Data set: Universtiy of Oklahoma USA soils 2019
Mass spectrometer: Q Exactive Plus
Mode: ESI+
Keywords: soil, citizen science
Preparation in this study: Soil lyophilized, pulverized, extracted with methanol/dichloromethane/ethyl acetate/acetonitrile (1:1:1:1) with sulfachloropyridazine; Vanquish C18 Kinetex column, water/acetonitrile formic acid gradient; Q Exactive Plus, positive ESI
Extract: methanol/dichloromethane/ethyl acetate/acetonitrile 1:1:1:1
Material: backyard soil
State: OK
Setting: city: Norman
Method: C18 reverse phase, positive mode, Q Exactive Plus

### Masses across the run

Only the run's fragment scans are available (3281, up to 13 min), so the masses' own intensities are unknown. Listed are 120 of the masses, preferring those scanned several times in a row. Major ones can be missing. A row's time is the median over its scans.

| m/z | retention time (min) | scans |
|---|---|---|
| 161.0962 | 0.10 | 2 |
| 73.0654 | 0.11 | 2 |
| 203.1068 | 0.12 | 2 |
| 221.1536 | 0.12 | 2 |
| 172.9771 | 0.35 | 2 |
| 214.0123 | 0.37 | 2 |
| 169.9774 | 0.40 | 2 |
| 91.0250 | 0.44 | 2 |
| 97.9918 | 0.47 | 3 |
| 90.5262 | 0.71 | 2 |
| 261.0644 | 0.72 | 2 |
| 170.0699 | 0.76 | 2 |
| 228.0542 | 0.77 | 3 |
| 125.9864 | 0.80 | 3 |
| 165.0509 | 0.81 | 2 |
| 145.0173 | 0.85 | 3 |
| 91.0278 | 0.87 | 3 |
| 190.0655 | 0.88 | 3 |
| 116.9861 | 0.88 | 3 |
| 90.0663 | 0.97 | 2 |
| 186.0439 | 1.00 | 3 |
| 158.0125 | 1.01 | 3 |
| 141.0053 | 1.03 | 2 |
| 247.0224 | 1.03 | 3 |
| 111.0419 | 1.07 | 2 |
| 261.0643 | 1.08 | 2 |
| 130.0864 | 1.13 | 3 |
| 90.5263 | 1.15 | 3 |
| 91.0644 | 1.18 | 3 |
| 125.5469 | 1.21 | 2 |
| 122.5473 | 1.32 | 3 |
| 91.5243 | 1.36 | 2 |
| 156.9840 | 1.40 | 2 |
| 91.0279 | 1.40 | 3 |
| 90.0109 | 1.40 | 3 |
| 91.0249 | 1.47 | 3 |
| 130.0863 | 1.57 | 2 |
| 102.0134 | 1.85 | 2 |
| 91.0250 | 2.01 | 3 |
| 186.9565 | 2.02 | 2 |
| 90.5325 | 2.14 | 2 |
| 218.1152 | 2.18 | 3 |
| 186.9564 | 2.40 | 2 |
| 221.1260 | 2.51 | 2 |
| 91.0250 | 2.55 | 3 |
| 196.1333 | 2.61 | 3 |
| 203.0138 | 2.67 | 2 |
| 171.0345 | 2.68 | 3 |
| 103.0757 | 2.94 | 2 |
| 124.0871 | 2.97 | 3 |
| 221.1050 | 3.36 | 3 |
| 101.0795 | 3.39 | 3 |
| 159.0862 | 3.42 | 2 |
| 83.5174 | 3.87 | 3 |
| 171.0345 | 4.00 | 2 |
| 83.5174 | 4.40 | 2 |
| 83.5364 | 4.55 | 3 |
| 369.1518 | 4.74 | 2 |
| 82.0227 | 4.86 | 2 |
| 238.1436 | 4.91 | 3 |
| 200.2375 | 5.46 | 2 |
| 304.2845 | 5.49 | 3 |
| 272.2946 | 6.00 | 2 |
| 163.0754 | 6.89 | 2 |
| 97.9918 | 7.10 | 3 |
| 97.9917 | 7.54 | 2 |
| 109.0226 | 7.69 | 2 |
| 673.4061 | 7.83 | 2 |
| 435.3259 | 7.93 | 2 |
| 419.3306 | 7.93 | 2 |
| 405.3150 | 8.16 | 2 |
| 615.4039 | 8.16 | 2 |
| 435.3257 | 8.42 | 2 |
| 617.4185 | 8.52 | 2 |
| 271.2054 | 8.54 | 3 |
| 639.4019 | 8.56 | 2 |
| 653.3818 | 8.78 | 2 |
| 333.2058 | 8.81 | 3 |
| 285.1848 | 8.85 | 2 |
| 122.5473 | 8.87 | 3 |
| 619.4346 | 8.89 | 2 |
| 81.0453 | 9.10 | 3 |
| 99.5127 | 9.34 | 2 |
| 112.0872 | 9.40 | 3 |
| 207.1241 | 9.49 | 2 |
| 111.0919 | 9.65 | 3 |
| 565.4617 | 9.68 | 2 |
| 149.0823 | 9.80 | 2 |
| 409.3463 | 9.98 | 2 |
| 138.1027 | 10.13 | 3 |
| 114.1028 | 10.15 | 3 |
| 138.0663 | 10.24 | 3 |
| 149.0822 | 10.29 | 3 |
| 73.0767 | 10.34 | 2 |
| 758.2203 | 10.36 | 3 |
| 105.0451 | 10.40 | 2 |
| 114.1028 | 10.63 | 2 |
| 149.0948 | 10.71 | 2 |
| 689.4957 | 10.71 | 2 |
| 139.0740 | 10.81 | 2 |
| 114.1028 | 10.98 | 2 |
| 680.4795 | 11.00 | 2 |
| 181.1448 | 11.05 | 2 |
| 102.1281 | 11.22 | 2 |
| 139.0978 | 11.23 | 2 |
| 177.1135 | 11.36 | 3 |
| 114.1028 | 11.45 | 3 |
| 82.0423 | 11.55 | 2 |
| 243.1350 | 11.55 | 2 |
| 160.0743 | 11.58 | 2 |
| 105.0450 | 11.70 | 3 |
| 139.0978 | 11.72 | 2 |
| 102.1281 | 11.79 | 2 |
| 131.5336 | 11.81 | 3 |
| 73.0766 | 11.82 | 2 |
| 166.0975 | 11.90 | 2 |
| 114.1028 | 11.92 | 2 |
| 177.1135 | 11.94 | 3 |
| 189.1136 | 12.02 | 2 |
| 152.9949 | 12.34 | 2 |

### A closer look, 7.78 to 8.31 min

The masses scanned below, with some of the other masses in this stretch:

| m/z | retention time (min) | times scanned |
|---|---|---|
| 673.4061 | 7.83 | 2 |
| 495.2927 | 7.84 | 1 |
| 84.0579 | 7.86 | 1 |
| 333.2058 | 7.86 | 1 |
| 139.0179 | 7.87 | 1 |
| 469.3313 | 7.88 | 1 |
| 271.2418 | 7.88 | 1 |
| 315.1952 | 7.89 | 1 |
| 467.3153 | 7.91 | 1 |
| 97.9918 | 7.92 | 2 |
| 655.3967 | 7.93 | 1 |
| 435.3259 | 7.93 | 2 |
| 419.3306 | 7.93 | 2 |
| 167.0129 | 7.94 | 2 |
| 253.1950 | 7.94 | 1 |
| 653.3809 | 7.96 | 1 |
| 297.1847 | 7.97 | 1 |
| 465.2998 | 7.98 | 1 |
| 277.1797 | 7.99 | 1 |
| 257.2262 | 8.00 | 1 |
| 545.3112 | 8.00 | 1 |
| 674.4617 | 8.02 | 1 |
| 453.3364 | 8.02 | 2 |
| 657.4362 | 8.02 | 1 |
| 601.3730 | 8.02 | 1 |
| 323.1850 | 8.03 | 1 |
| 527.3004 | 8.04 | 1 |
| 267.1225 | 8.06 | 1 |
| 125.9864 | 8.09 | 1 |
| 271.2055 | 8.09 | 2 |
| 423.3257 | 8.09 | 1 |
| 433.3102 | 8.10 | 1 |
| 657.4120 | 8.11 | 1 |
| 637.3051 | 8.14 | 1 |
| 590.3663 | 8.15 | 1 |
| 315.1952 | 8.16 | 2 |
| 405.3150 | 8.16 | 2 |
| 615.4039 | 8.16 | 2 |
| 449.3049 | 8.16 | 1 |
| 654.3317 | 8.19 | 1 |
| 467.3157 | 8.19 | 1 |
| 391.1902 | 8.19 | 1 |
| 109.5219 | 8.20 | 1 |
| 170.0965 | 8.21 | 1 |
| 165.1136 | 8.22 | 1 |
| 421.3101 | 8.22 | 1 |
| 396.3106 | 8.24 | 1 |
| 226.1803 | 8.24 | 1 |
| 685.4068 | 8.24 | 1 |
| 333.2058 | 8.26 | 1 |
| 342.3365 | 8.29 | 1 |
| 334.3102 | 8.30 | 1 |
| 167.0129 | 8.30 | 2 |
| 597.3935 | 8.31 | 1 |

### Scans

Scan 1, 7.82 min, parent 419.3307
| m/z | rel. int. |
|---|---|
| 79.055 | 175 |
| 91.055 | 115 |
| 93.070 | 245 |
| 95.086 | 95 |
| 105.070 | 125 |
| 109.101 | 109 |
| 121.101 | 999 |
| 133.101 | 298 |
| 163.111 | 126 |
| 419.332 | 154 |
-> Ion formula probably C30H43O+. Estimated probability 0.74.
Assigned peaks: 79.055 = C6H7+ | 91.055 = C7H7+ | 93.070 = C7H9+ | 95.086 = C7H11+ | 105.070 = C8H9+ | 109.101 = C8H13+ | 121.101 = C9H13+ | 133.101 = C10H13+ | 163.111 = C11H15O+ | 419.332 = C30H43O+ precursor

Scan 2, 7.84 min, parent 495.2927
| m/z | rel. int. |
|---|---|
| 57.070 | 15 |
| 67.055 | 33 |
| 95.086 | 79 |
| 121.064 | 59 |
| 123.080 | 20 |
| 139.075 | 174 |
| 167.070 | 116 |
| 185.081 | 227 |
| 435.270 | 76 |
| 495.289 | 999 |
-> By mass alone: 95.086 C7H11+, 67.055 C5H7+, 57.070 C4H9+. Formula candidates: C25H44NaO8+ 0.44.

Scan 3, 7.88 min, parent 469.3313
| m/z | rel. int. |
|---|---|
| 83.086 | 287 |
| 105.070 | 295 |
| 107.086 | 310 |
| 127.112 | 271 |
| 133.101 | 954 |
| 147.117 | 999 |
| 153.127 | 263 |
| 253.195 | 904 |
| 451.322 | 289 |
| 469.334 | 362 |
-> Composition C30H45O4+; not identified further. Estimated probability 0.98.
Assigned peaks: 83.086 = C6H11+ | 105.070 = C8H9+ | 107.086 = C8H11+ | 127.112 = C8H15O+ | 133.101 = C10H13+ | 147.117 = C11H15+ | 153.127 = C10H17O+ | 253.195 = C19H25+ | 451.322 = C30H43O3+ (loss of H2O) | 469.334 = C30H45O4+ precursor

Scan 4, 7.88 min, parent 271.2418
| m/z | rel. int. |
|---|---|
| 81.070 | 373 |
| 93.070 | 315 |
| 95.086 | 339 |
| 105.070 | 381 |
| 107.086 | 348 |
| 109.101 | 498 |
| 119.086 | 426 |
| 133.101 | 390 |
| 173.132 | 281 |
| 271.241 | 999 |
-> Composition C20H31+; not identified further. Estimated probability 1.00.
Assigned peaks: 81.070 = C6H9+ | 93.070 = C7H9+ | 95.086 = C7H11+ | 105.070 = C8H9+ | 107.086 = C8H11+ | 109.101 = C8H13+ | 119.086 = C9H11+ | 133.101 = C10H13+ | 173.132 = C13H17+ (loss of C7H14) | 271.241 = C20H31+ precursor

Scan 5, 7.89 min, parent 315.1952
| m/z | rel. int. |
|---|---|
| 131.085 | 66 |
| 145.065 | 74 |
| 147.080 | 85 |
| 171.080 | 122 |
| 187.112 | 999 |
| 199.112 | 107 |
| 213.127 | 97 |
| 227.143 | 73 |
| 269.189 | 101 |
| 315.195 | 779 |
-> [M+H]+ of 1,4a-dimethyl-9-oxo-7-propan-2-yl-3,4,10,10a-tetrahydro-2H-phenanthrene-1-carboxylic acid (C20H26O3); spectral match. CC(C)c1ccc2c(c1)C(=O)CC1C(C)(C(=O)O)CCCC21C.
Assigned peaks: 131.085 = C10H11+ | 145.065 = C10H9O+ | 147.080 = C10H11O+ | 171.080 = C12H11O+ | 187.112 = C13H15O+ | 199.112 = C14H15O+ | 213.127 = C15H17O+ | 227.143 = C16H19O+ (loss of C4H8O2) | 269.189 = C19H25O+ (loss of CH2O2) | 315.195 = C20H27O3+ precursor

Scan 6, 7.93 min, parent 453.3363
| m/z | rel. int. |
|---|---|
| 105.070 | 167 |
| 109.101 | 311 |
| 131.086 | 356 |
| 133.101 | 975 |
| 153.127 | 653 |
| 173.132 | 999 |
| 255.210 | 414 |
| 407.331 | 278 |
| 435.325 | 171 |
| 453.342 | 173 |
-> Composition C30H45O3+; not identified further. Estimated probability 1.00.
Assigned peaks: 105.070 = C8H9+ | 109.101 = C8H13+ | 131.086 = C10H11+ | 133.101 = C10H13+ | 153.127 = C10H17O+ | 173.132 = C13H17+ | 255.210 = C19H27+ | 407.331 = C29H43O+ (loss of CH2O2) | 435.325 = C30H43O2+ (loss of H2O) | 453.342 = C30H45O3+ precursor

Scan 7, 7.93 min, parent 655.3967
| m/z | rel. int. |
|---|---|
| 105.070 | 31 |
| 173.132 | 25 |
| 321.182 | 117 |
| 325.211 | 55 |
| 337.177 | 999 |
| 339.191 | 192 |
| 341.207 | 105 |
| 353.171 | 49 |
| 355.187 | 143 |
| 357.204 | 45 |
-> C40H56NaO6+; most likely C40H56O6 as [M+Na]+. No structure assigned. Estimated probability 0.95.
Chance of each structure for C40H56O6 [M+Na]+: Persianone, CC1=C(CCc2ccoc2)C2(C)CCCC(C)(C)C2C(=O)C1OC1C(=O)C2C(C)(C)CCCC2(C)C(O)(CCc2ccoc2)C1C (14%) | CC(C)c1cc2c(c3c1OC1C4=C(CC5(O)CCCC(C)(C)C5CC4)C(=O)C(=O)C1(C(C)C)O3)CC1(O)CCCC(C)(C)C1CC2 (13%) | CC(C)c1cc2c(c3c1OC1(C(C)C)C(=O)C(=O)C4=C(CCC5C(C)(C)CCCC5(O)C4)C1O3)CC1(O)CCCC(C)(C)C1CC2 (6%) | C=C1CCC2C(C)(C)C=CCC2(C)C1CC=C1C(=O)OC(OC(=O)CC(C=O)=CCC2C(=C)CCC3C(C)(C)CCCC23C)C1O (in silico) (3%) | not listed (64%)
Assigned peaks: 321.182 = C20H26NaO2+ | 337.177 = C20H26NaO3+ | 355.187 = C20H28NaO4+ | 357.204 = C20H30NaO4+

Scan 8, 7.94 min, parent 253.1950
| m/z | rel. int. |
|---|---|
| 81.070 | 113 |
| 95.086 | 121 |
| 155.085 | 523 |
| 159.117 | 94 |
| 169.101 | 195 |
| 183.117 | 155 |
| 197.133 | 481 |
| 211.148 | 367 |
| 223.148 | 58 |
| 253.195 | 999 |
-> Composition C19H25+; not identified further. Estimated probability 1.00.
Assigned peaks: 81.070 = C6H9+ | 95.086 = C7H11+ | 155.085 = C12H11+ (loss of C7H14) | 159.117 = C12H15+ (loss of C7H10) | 169.101 = C13H13+ (loss of C6H12) | 183.117 = C14H15+ (loss of C5H10) | 197.133 = C15H17+ (loss of C4H8) | 211.148 = C16H19+ (loss of C3H6) | 223.148 = C17H19+ (loss of C2H6) | 253.195 = C19H25+ precursor

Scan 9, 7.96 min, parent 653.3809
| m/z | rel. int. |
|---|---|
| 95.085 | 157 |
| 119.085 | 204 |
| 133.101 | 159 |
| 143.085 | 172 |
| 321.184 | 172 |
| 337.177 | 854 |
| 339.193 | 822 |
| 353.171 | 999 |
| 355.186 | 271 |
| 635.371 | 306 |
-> Precursor loses H2O to 635.371. By mass alone: 133.101 C10H13+, 119.085 C9H11+, 95.085 C7H11+. Formula candidates: C37H53N2O8+ 0.31.

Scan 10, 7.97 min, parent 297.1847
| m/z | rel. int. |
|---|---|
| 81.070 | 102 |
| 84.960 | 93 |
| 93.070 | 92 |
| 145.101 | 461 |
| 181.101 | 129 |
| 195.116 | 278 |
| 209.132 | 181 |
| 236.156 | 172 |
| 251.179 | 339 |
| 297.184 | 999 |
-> Composition C20H25O2+; not identified further. Estimated probability 1.00. Class: Prenol lipids.
Assigned peaks: 81.070 = C6H9+ | 93.070 = C7H9+ | 145.101 = C11H13+ | 181.101 = C14H13+ | 195.116 = C15H15+ | 209.132 = C16H17+ (loss of C4H8O2) | 236.156 = C18H20+• | 251.179 = C19H23+ (loss of CH2O2) | 297.184 = C20H25O2+ precursor

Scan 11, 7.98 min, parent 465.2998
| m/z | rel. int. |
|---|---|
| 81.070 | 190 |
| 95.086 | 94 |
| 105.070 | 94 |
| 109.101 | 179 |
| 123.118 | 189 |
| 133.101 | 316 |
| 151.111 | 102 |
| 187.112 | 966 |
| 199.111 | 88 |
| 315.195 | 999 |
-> Ion formula probably C30H41O4+. Estimated probability 0.59.
Assigned peaks: 81.070 = C6H9+ | 95.086 = C7H11+ | 105.070 = C8H9+ | 109.101 = C8H13+ | 123.118 = C9H15+ | 133.101 = C10H13+ | 151.111 = C10H15O+ | 187.112 = C13H15O+ | 315.195 = C20H27O3+

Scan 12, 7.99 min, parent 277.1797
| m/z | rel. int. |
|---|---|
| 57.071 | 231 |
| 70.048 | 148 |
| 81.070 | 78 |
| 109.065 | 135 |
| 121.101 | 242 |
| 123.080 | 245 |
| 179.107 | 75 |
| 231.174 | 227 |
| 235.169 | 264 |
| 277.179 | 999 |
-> Composition C17H25O3+; not identified further. Estimated probability 0.99.
Assigned peaks: 57.071 = C4H9+ | 81.070 = C6H9+ | 109.065 = C7H9O+ | 121.101 = C9H13+ | 123.080 = C8H11O+ | 179.107 = C11H15O2+ (loss of C6H10O) | 231.174 = C16H23O+ (loss of CH2O2) | 235.169 = C15H23O2+ (loss of C2H2O) | 277.179 = C17H25O3+ precursor

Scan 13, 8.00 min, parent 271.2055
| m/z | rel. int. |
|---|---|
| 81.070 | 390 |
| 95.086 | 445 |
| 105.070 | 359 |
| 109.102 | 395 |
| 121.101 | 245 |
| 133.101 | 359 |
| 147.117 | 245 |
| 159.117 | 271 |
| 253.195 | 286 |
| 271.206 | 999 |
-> Composition C19H27O+; not identified further. Estimated probability 1.00.
Assigned peaks: 81.070 = C6H9+ | 95.086 = C7H11+ | 105.070 = C8H9+ | 109.102 = C8H13+ | 121.101 = C9H13+ | 133.101 = C10H13+ | 147.117 = C11H15+ | 159.117 = C12H15+ | 253.195 = C19H25+ (loss of H2O) | 271.206 = C19H27O+ precursor

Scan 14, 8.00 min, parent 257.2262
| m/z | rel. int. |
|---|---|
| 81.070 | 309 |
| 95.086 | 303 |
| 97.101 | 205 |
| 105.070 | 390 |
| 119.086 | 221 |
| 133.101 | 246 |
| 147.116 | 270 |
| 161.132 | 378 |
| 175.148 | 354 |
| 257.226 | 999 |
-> Composition C19H29+; not identified further. Estimated probability 1.00.
Chance of each structure: Androstane-3,17-diol, CC12CCC3C(CCC4CC(O)CCC43C)C1CCC2O as [M+H-2H2O]+ (16%) | CC12CCCC1C1CC=C3CC(O)CCC3(C)C1CC2 as [M+H-H2O]+ (9%) | CC12CCCC=C1CCC1C2CCC2(C)C(O)CCC12 as [M+H-H2O]+ (9%) | not listed (66%)
Assigned peaks: 81.070 = C6H9+ | 95.086 = C7H11+ | 97.101 = C7H13+ | 105.070 = C8H9+ | 119.086 = C9H11+ | 133.101 = C10H13+ | 147.116 = C11H15+ | 161.132 = C12H17+ (loss of C7H12) | 175.148 = C13H19+ (loss of C6H10) | 257.226 = C19H29+ precursor

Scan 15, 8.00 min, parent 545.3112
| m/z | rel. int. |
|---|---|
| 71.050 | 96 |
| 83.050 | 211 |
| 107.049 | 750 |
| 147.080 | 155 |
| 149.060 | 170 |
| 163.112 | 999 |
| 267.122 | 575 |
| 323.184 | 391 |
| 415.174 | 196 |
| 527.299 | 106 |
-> Composition C31H45O8+; not identified further. Estimated probability 1.00.
Assigned peaks: 71.050 = C4H7O+ | 83.050 = C5H7O+ | 107.049 = C7H7O+ | 147.080 = C10H11O+ | 149.060 = C9H9O2+ | 163.112 = C11H15O+ | 267.122 = C14H19O5+ | 323.184 = C18H27O5+ | 415.174 = C23H27O7+ | 527.299 = C31H43O7+ (loss of H2O)

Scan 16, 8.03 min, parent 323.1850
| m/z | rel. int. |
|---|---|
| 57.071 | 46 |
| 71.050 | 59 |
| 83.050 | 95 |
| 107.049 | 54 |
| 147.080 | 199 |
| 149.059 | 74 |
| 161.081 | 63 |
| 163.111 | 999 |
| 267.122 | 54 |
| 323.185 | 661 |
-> Ion formula probably C18H27O5+. Estimated probability 0.60.
Chance of each structure for C18H26O5 [M+H]+: CC(C)(C)c1cc(CCC(=O)OCC2(CO)COC2)ccc1O (in silico) (14%) | not listed (86%)
Assigned peaks: 57.071 = C4H9+ | 71.050 = C4H7O+ | 83.050 = C5H7O+ | 107.049 = C7H7O+ | 147.080 = C10H11O+ | 149.059 = C9H9O2+ | 161.081 = C7H13O4+ | 163.111 = C11H15O+ | 267.122 = C14H19O5+ (loss of C4H8) | 323.185 = C18H27O5+ precursor

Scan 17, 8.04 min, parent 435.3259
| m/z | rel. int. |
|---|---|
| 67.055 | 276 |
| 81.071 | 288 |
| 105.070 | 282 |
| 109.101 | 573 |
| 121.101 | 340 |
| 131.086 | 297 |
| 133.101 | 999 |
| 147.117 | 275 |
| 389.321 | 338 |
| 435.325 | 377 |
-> Composition C30H43O2+; not identified further. Estimated probability 1.00.
Assigned peaks: 67.055 = C5H7+ | 81.071 = C6H9+ | 105.070 = C8H9+ | 109.101 = C8H13+ | 121.101 = C9H13+ | 131.086 = C10H11+ | 133.101 = C10H13+ | 147.117 = C11H15+ | 389.321 = C29H41+ (loss of CH2O2) | 435.325 = C30H43O2+ precursor

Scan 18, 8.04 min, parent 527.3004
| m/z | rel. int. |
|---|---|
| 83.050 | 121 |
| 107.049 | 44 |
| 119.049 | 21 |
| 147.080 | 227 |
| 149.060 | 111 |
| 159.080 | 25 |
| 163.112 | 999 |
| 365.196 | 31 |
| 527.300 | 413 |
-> Composition C31H43O7+; not identified further. This ion alone may not settle the call. Estimated probability 0.92.
Assigned peaks: 83.050 = C5H7O+ | 107.049 = C7H7O+ | 147.080 = C10H11O+ | 149.060 = C9H9O2+ | 163.112 = C11H15O+ | 527.300 = C31H43O7+ precursor

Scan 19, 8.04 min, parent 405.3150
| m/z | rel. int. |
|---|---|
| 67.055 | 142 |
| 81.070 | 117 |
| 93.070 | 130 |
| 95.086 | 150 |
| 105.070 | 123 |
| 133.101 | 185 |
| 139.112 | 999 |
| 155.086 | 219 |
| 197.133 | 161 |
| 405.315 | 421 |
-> The ion is best explained as C29H41O+.
Assigned peaks: 67.055 = C5H7+ | 81.070 = C6H9+ | 93.070 = C7H9+ | 95.086 = C7H11+ | 105.070 = C8H9+ | 133.101 = C10H13+ | 139.112 = C9H15O+ | 155.086 = C12H11+ | 197.133 = C15H17+ | 405.315 = C29H41O+ precursor

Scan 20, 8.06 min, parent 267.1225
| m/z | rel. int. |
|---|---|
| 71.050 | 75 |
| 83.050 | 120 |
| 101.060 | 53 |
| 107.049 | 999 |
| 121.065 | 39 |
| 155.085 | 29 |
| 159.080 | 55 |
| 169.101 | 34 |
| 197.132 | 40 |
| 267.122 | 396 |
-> Level 3: related to the [M+H-H2O]+ ion of Phomopsolid B, CC=C(C)C(=O)OC1C=CC(=O)OC1C=CC(O)C(C)O, with -C (-12.0000 Da). (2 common, 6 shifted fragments) Ion formula C14H19O5+. The formula is firmer than the structure.
Assigned peaks: 71.050 = C4H7O+ | 83.050 = C5H7O+ | 101.060 = C5H9O2+ | 107.049 = C7H7O+ | 121.065 = C8H9O+ | 267.122 = C14H19O5+ precursor

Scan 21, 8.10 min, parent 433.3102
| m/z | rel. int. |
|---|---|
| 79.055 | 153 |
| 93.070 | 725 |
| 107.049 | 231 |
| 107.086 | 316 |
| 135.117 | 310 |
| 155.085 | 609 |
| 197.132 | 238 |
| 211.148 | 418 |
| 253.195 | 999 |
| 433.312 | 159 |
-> Composition C30H41O2+; not identified further. Estimated probability 0.99.
Assigned peaks: 79.055 = C6H7+ | 93.070 = C7H9+ | 107.049 = C7H7O+ | 107.086 = C8H11+ | 135.117 = C10H15+ | 155.085 = C12H11+ | 197.132 = C15H17+ | 211.148 = C16H19+ | 253.195 = C19H25+ | 433.312 = C30H41O2+ precursor

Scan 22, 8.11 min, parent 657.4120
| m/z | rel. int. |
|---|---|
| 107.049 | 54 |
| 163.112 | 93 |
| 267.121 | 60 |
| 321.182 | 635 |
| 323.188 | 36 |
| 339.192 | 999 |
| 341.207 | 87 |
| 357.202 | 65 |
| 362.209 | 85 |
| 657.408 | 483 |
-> C40H58NaO6+; most likely C40H58O6 as [M+Na]+. No structure assigned. Estimated probability 0.72.
Chance of each structure for C40H58O6 [M+Na]+: CC1=CC2OC(OOC3OC4C=C(C)CCC=C(C)CCC5OC5(C)CCC4=C3C)C(C)=C2CCC2(C)OC2CCC(C)=CCC1 (8%) | C=C1CCC2C(C)(C)CCCC2(C)C1CC=C(C=O)CC(=O)OC1OC(=O)C(=CCC2C(=C)CCC3C(C)(C)CCCC23C)C1O (3%) | not listed (89%)
Assigned peaks: 107.049 = C7H7O+ | 163.112 = C11H15O+ | 267.121 = C12H20NaO5+ | 321.182 = C20H26NaO2+ | 339.192 = C20H28NaO3+ | 657.408 = C40H58NaO6+ precursor

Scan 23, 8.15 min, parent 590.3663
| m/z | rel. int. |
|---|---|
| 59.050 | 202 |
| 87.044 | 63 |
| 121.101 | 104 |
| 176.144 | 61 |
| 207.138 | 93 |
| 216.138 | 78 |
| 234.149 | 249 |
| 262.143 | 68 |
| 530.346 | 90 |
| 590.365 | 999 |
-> Precursor loses C2H4O2 to 530.346. Formula candidates: C26H57NO11P+ 0.69; C31H53NNaO8+ 0.25. Top candidate: [M+H]+ of C26H56NO11P. If C26H57NO11P+: assigned product ions: 530.346 C24H53NO9P+, 234.149 C14H20NO2+, 216.138 C14H18NO+, 207.138 C13H19O2+, 176.144 C12H18N+, 121.101 C9H13+, 87.044 C4H7O2+, 59.050 C3H7O+.

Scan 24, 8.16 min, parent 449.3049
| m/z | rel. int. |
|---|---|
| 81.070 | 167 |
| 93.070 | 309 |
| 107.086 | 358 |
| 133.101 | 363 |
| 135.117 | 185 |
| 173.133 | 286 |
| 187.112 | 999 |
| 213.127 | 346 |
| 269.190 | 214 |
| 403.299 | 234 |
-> Composition C30H41O3+; not identified further. A better scan would help confirm this. Estimated probability 0.96.
Assigned peaks: 81.070 = C6H9+ | 93.070 = C7H9+ | 107.086 = C8H11+ | 133.101 = C10H13+ | 135.117 = C10H15+ | 173.133 = C13H17+ | 187.112 = C13H15O+ | 213.127 = C15H17O+ | 269.190 = C19H25O+ | 403.299 = C29H39O+ (loss of CH2O2)

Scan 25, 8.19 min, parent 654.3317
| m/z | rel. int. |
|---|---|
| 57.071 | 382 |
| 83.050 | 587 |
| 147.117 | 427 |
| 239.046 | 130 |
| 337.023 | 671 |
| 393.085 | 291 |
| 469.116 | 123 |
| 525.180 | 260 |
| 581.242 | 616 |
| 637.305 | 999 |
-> Tentatively CC(C)(C)c1ccc(OP2(=O)OCC3(CO2)COP(=O)(Oc2ccc(C(C)(C)C)cc2C(C)(C)C)OC3)c(C(C)(C)C)c1 (C33H50O8P2, [M+NH4]+). Estimated probability 0.51.
Chance of each structure for C33H50O8P2 [M+NH4]+: CC(C)(C)c1ccc(OP2(=O)OCC3(CO2)COP(=O)(Oc2ccc(C(C)(C)C)cc2C(C)(C)C)OC3)c(C(C)(C)C)c1 (51%) | not listed (49%)
Assigned peaks: 57.071 = C4H9+ | 83.050 = C5H7O+ | 147.117 = C11H15+ | 239.046 = C4H17O7P2+ | 393.085 = C15H23O8P2+ | 469.116 = C21H27O8P2+ | 525.180 = C25H35O8P2+ | 581.242 = C29H43O8P2+ (loss of C4H11N) | 637.305 = C33H51O8P2+ (loss of NH3)

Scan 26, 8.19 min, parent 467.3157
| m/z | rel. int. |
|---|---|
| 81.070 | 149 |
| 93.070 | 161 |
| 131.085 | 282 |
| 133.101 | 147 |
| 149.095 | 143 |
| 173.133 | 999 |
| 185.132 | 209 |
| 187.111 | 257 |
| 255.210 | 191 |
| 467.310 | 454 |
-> Composition C30H43O4+; not identified further. Estimated probability 0.95.
Assigned peaks: 81.070 = C6H9+ | 93.070 = C7H9+ | 131.085 = C10H11+ | 133.101 = C10H13+ | 149.095 = C10H13O+ | 173.133 = C13H17+ | 185.132 = C14H17+ | 187.111 = C13H15O+ | 255.210 = C19H27+

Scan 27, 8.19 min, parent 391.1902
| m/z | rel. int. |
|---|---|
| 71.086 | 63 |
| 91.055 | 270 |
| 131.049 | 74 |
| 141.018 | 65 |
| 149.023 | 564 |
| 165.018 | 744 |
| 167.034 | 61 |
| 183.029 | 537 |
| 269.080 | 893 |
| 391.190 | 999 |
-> Composition C25H27O4+; not identified further. Estimated probability 0.98.
Assigned peaks: 71.086 = C5H11+ | 91.055 = C7H7+ | 131.049 = C9H7O+ | 141.018 = C6H5O4+ | 149.023 = C8H5O3+ | 165.018 = C8H5O4+ | 167.034 = C8H7O4+ | 269.080 = C16H13O4+ | 391.190 = C25H27O4+ precursor

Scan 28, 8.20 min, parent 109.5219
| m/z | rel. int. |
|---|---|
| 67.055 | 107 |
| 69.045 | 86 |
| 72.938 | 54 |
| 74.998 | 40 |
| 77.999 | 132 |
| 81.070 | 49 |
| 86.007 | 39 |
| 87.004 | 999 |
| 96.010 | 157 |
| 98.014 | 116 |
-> No confident match or formula.

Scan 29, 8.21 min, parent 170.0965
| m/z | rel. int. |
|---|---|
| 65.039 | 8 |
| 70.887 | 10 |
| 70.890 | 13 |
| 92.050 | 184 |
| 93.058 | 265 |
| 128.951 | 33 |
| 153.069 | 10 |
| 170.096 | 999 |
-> Composition C12H12N+; not identified further. Estimated probability 1.00.
Assigned peaks: 92.050 = C6H6N+ (loss of C6H6) | 93.058 = C6H7N+• | 170.096 = C12H12N+ precursor

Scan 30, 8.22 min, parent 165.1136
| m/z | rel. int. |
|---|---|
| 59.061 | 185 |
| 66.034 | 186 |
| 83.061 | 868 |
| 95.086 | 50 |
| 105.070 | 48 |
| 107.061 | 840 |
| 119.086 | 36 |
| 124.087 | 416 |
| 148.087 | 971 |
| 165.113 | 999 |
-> Composition C8H13N4+; not identified further. Estimated probability 1.00.
Assigned peaks: 59.061 = C2H7N2+ | 66.034 = C4H4N+ (loss of C4H9N3) | 83.061 = C4H7N2+ (loss of C4H6N2) | 107.061 = C6H7N2+ (loss of C2H6N2) | 124.087 = C6H10N3+ (loss of C2H3N) | 148.087 = C8H10N3+ (loss of NH3) | 165.113 = C8H13N4+ precursor

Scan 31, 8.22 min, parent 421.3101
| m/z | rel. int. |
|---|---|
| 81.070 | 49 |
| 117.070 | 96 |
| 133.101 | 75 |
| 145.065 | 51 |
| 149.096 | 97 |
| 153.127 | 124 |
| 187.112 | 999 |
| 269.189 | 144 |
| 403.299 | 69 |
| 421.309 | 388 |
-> Composition C29H41O2+; not identified further. Estimated probability 0.99.
Assigned peaks: 81.070 = C6H9+ | 117.070 = C9H9+ | 133.101 = C10H13+ | 145.065 = C10H9O+ | 149.096 = C10H13O+ | 153.127 = C10H17O+ | 187.112 = C13H15O+ | 403.299 = C29H39O+ (loss of H2O) | 421.309 = C29H41O2+ precursor

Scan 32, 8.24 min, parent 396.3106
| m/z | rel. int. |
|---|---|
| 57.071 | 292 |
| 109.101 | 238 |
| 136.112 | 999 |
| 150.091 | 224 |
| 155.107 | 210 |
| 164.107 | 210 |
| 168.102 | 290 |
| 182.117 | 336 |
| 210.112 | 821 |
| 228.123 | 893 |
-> Composition C23H42NO4+; not identified further. Estimated probability 0.97.
Assigned peaks: 57.071 = C4H9+ | 109.101 = C8H13+ | 136.112 = C9H14N+ | 150.091 = C9H12NO+ | 155.107 = C9H15O2+ | 164.107 = C10H14NO+ | 168.102 = C9H14NO2+ | 182.117 = C10H16NO2+ | 210.112 = C11H16NO3+ | 228.123 = C11H18NO4+

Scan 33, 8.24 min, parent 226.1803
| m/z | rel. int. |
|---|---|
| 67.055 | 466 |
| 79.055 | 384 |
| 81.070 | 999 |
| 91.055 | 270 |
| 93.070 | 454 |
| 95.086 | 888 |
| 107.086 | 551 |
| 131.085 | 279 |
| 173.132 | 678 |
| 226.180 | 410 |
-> Composition C13H24NO2+; not identified further. Estimated probability 1.00.
Assigned peaks: 67.055 = C5H7+ | 79.055 = C6H7+ | 81.070 = C6H9+ | 91.055 = C7H7+ | 93.070 = C7H9+ | 95.086 = C7H11+ | 107.086 = C8H11+ | 131.085 = C10H11+ | 173.132 = C13H17+ (loss of 2 H2O + NH3) | 226.180 = C13H24NO2+ precursor

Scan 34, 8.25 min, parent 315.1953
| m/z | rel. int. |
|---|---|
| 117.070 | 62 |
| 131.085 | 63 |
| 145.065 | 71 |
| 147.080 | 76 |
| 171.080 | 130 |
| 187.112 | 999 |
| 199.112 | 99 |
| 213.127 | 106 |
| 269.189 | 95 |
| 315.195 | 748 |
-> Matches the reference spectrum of 1,4a-dimethyl-9-oxo-7-propan-2-yl-3,4,10,10a-tetrahydro-2H-phenanthrene-1-carboxylic acid. Formula C20H26O3, ion [M+H]+, structure C1(C)(C(=O)O)CCCC2(C)c3ccc(C(C)C)cc3C(=O)CC12.
Assigned peaks: 117.070 = C9H9+ | 131.085 = C10H11+ | 145.065 = C10H9O+ | 147.080 = C10H11O+ | 171.080 = C12H11O+ | 187.112 = C13H15O+ | 199.112 = C14H15O+ | 213.127 = C15H17O+ | 269.189 = C19H25O+ (loss of CH2O2) | 315.195 = C20H27O3+ precursor

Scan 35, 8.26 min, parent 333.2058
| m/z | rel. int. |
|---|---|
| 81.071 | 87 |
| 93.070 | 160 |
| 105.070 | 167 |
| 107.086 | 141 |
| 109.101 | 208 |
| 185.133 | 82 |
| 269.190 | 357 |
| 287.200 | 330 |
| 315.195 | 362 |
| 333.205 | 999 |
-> C20H29O4+; most likely C20H28O4 as [M+H]+. No structure assigned. Estimated probability 0.89.
Assigned peaks: 81.071 = C6H9+ | 93.070 = C7H9+ | 105.070 = C8H9+ | 107.086 = C8H11+ | 109.101 = C8H13+ | 185.133 = C14H17+ | 269.190 = C19H25O+ (loss of CH2O2 + H2O) | 315.195 = C20H27O3+ (loss of H2O) | 333.205 = C20H29O4+ precursor

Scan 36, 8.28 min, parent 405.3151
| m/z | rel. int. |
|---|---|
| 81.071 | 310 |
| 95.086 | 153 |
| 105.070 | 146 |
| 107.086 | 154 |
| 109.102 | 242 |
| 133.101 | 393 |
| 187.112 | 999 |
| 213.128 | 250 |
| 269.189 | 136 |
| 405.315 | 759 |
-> Ion formula probably C29H41O+. Estimated probability 0.64.
Assigned peaks: 81.071 = C6H9+ | 95.086 = C7H11+ | 105.070 = C8H9+ | 107.086 = C8H11+ | 109.102 = C8H13+ | 133.101 = C10H13+ | 187.112 = C13H15O+ | 213.128 = C15H17O+ | 405.315 = C29H41O+ precursor

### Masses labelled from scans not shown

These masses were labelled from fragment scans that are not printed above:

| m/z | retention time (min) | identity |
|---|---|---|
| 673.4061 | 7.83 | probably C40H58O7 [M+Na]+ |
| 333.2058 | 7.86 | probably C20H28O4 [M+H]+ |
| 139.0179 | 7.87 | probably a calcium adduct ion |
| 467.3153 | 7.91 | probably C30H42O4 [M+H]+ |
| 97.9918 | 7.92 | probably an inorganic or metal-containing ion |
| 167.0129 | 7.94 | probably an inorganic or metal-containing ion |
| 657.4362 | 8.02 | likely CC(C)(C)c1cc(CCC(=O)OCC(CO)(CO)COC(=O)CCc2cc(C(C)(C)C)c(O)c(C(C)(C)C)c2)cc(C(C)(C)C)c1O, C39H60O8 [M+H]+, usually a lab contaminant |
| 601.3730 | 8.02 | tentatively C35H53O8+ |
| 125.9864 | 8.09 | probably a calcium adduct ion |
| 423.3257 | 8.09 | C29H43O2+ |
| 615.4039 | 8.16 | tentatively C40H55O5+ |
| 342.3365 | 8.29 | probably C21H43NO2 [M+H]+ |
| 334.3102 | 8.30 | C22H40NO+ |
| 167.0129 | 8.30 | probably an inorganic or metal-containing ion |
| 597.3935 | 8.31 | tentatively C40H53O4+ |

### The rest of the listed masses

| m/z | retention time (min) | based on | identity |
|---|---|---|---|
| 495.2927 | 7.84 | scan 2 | unknown |
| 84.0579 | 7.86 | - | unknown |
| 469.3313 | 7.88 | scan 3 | C30H45O4+ |
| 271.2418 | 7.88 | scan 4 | C20H31+ |
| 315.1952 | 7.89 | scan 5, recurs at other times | putatively 1,4a-dimethyl-9-oxo-7-propan-2-yl-3,4,10,10a-tetrahydro-2H-phenanthrene-1-carboxylic acid, C20H26O3 [M+H]+ (perhaps background, or a peak's tail) |
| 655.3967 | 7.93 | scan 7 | probably C40H56O6 [M+Na]+ |
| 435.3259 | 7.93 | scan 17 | C30H43O2+ |
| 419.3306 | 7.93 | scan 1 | tentatively C30H43O+ |
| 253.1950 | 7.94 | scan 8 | C19H25+ |
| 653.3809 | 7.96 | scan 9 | unknown |
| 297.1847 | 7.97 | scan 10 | C20H25O2+ |
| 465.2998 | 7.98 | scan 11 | tentatively C30H41O4+ |
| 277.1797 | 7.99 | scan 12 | C17H25O3+ |
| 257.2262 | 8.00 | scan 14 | C19H29+ |
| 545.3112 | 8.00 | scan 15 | C31H45O8+ |
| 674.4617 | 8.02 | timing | probably [M+NH4]+ of the molecule that gives 657.4362 (C39H60O8), usually a lab contaminant |
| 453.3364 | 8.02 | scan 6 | C30H45O3+ |
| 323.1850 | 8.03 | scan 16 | tentatively C18H27O5+ |
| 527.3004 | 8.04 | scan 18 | probably C31H43O7+ |
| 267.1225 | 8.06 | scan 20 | C14H19O5+ |
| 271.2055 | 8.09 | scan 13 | C19H27O+ |
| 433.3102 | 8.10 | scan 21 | C30H41O2+ |
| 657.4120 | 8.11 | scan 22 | probably C40H58O6 [M+Na]+ |
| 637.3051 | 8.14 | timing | probably [M+H]+ of the molecule that gives 654.3317 (C33H50O8P2), usually a lab contaminant |
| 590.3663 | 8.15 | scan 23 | unknown |
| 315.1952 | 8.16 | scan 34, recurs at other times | putatively 1,4a-dimethyl-9-oxo-7-propan-2-yl-3,4,10,10a-tetrahydro-2H-phenanthrene-1-carboxylic acid, C20H26O3 [M+H]+ (perhaps background, or a peak's tail) |
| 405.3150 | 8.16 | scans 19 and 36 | C29H41O+ |
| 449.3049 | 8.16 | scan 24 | probably C30H41O3+ |
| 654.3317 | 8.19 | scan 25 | tentatively CC(C)(C)c1ccc(OP2(=O)OCC3(CO2)COP(=O)(Oc2ccc(C(C)(C)C)cc2C(C)(C)C)OC3)c(C(C)(C)C)c1, C33H50O8P2 [M+NH4]+, usually a lab contaminant |
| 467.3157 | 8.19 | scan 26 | C30H43O4+ |
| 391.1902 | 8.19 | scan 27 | C25H27O4+ |
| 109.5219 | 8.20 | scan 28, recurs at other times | unknown (perhaps background, or a peak's tail) |
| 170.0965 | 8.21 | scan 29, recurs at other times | C12H12N+ (perhaps background, or a peak's tail) |
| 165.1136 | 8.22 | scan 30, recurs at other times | C8H13N4+ (perhaps background, or a peak's tail) |
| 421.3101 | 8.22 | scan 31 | C29H41O2+ |
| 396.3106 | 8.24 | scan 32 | C23H42NO4+ |
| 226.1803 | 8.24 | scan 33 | C13H24NO2+ |
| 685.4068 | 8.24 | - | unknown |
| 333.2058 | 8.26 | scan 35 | probably C20H28O4 [M+H]+ |

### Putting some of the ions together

- At 8.02 min, 2 masses probably come from one molecule, likely CC(C)(C)c1cc(CCC(=O)OCC(CO)(CO)COC(=O)CCc2cc(C(C)(C)C)c(O)c(C(C)(C)C)c2)cc(C(C)(C)C)c1O (C39H60O8), usually a lab contaminant: 657.4362 [M+H]+ and 674.4617 [M+NH4]+.
- At 8.19 min, 2 masses probably come from one molecule, tentatively CC(C)(C)c1ccc(OP2(=O)OCC3(CO2)COP(=O)(Oc2ccc(C(C)(C)C)cc2C(C)(C)C)OC3)c(C(C)(C)C)c1 (C33H50O8P2), usually a lab contaminant: 654.3317 [M+NH4]+ and 637.3051 [M+H]+.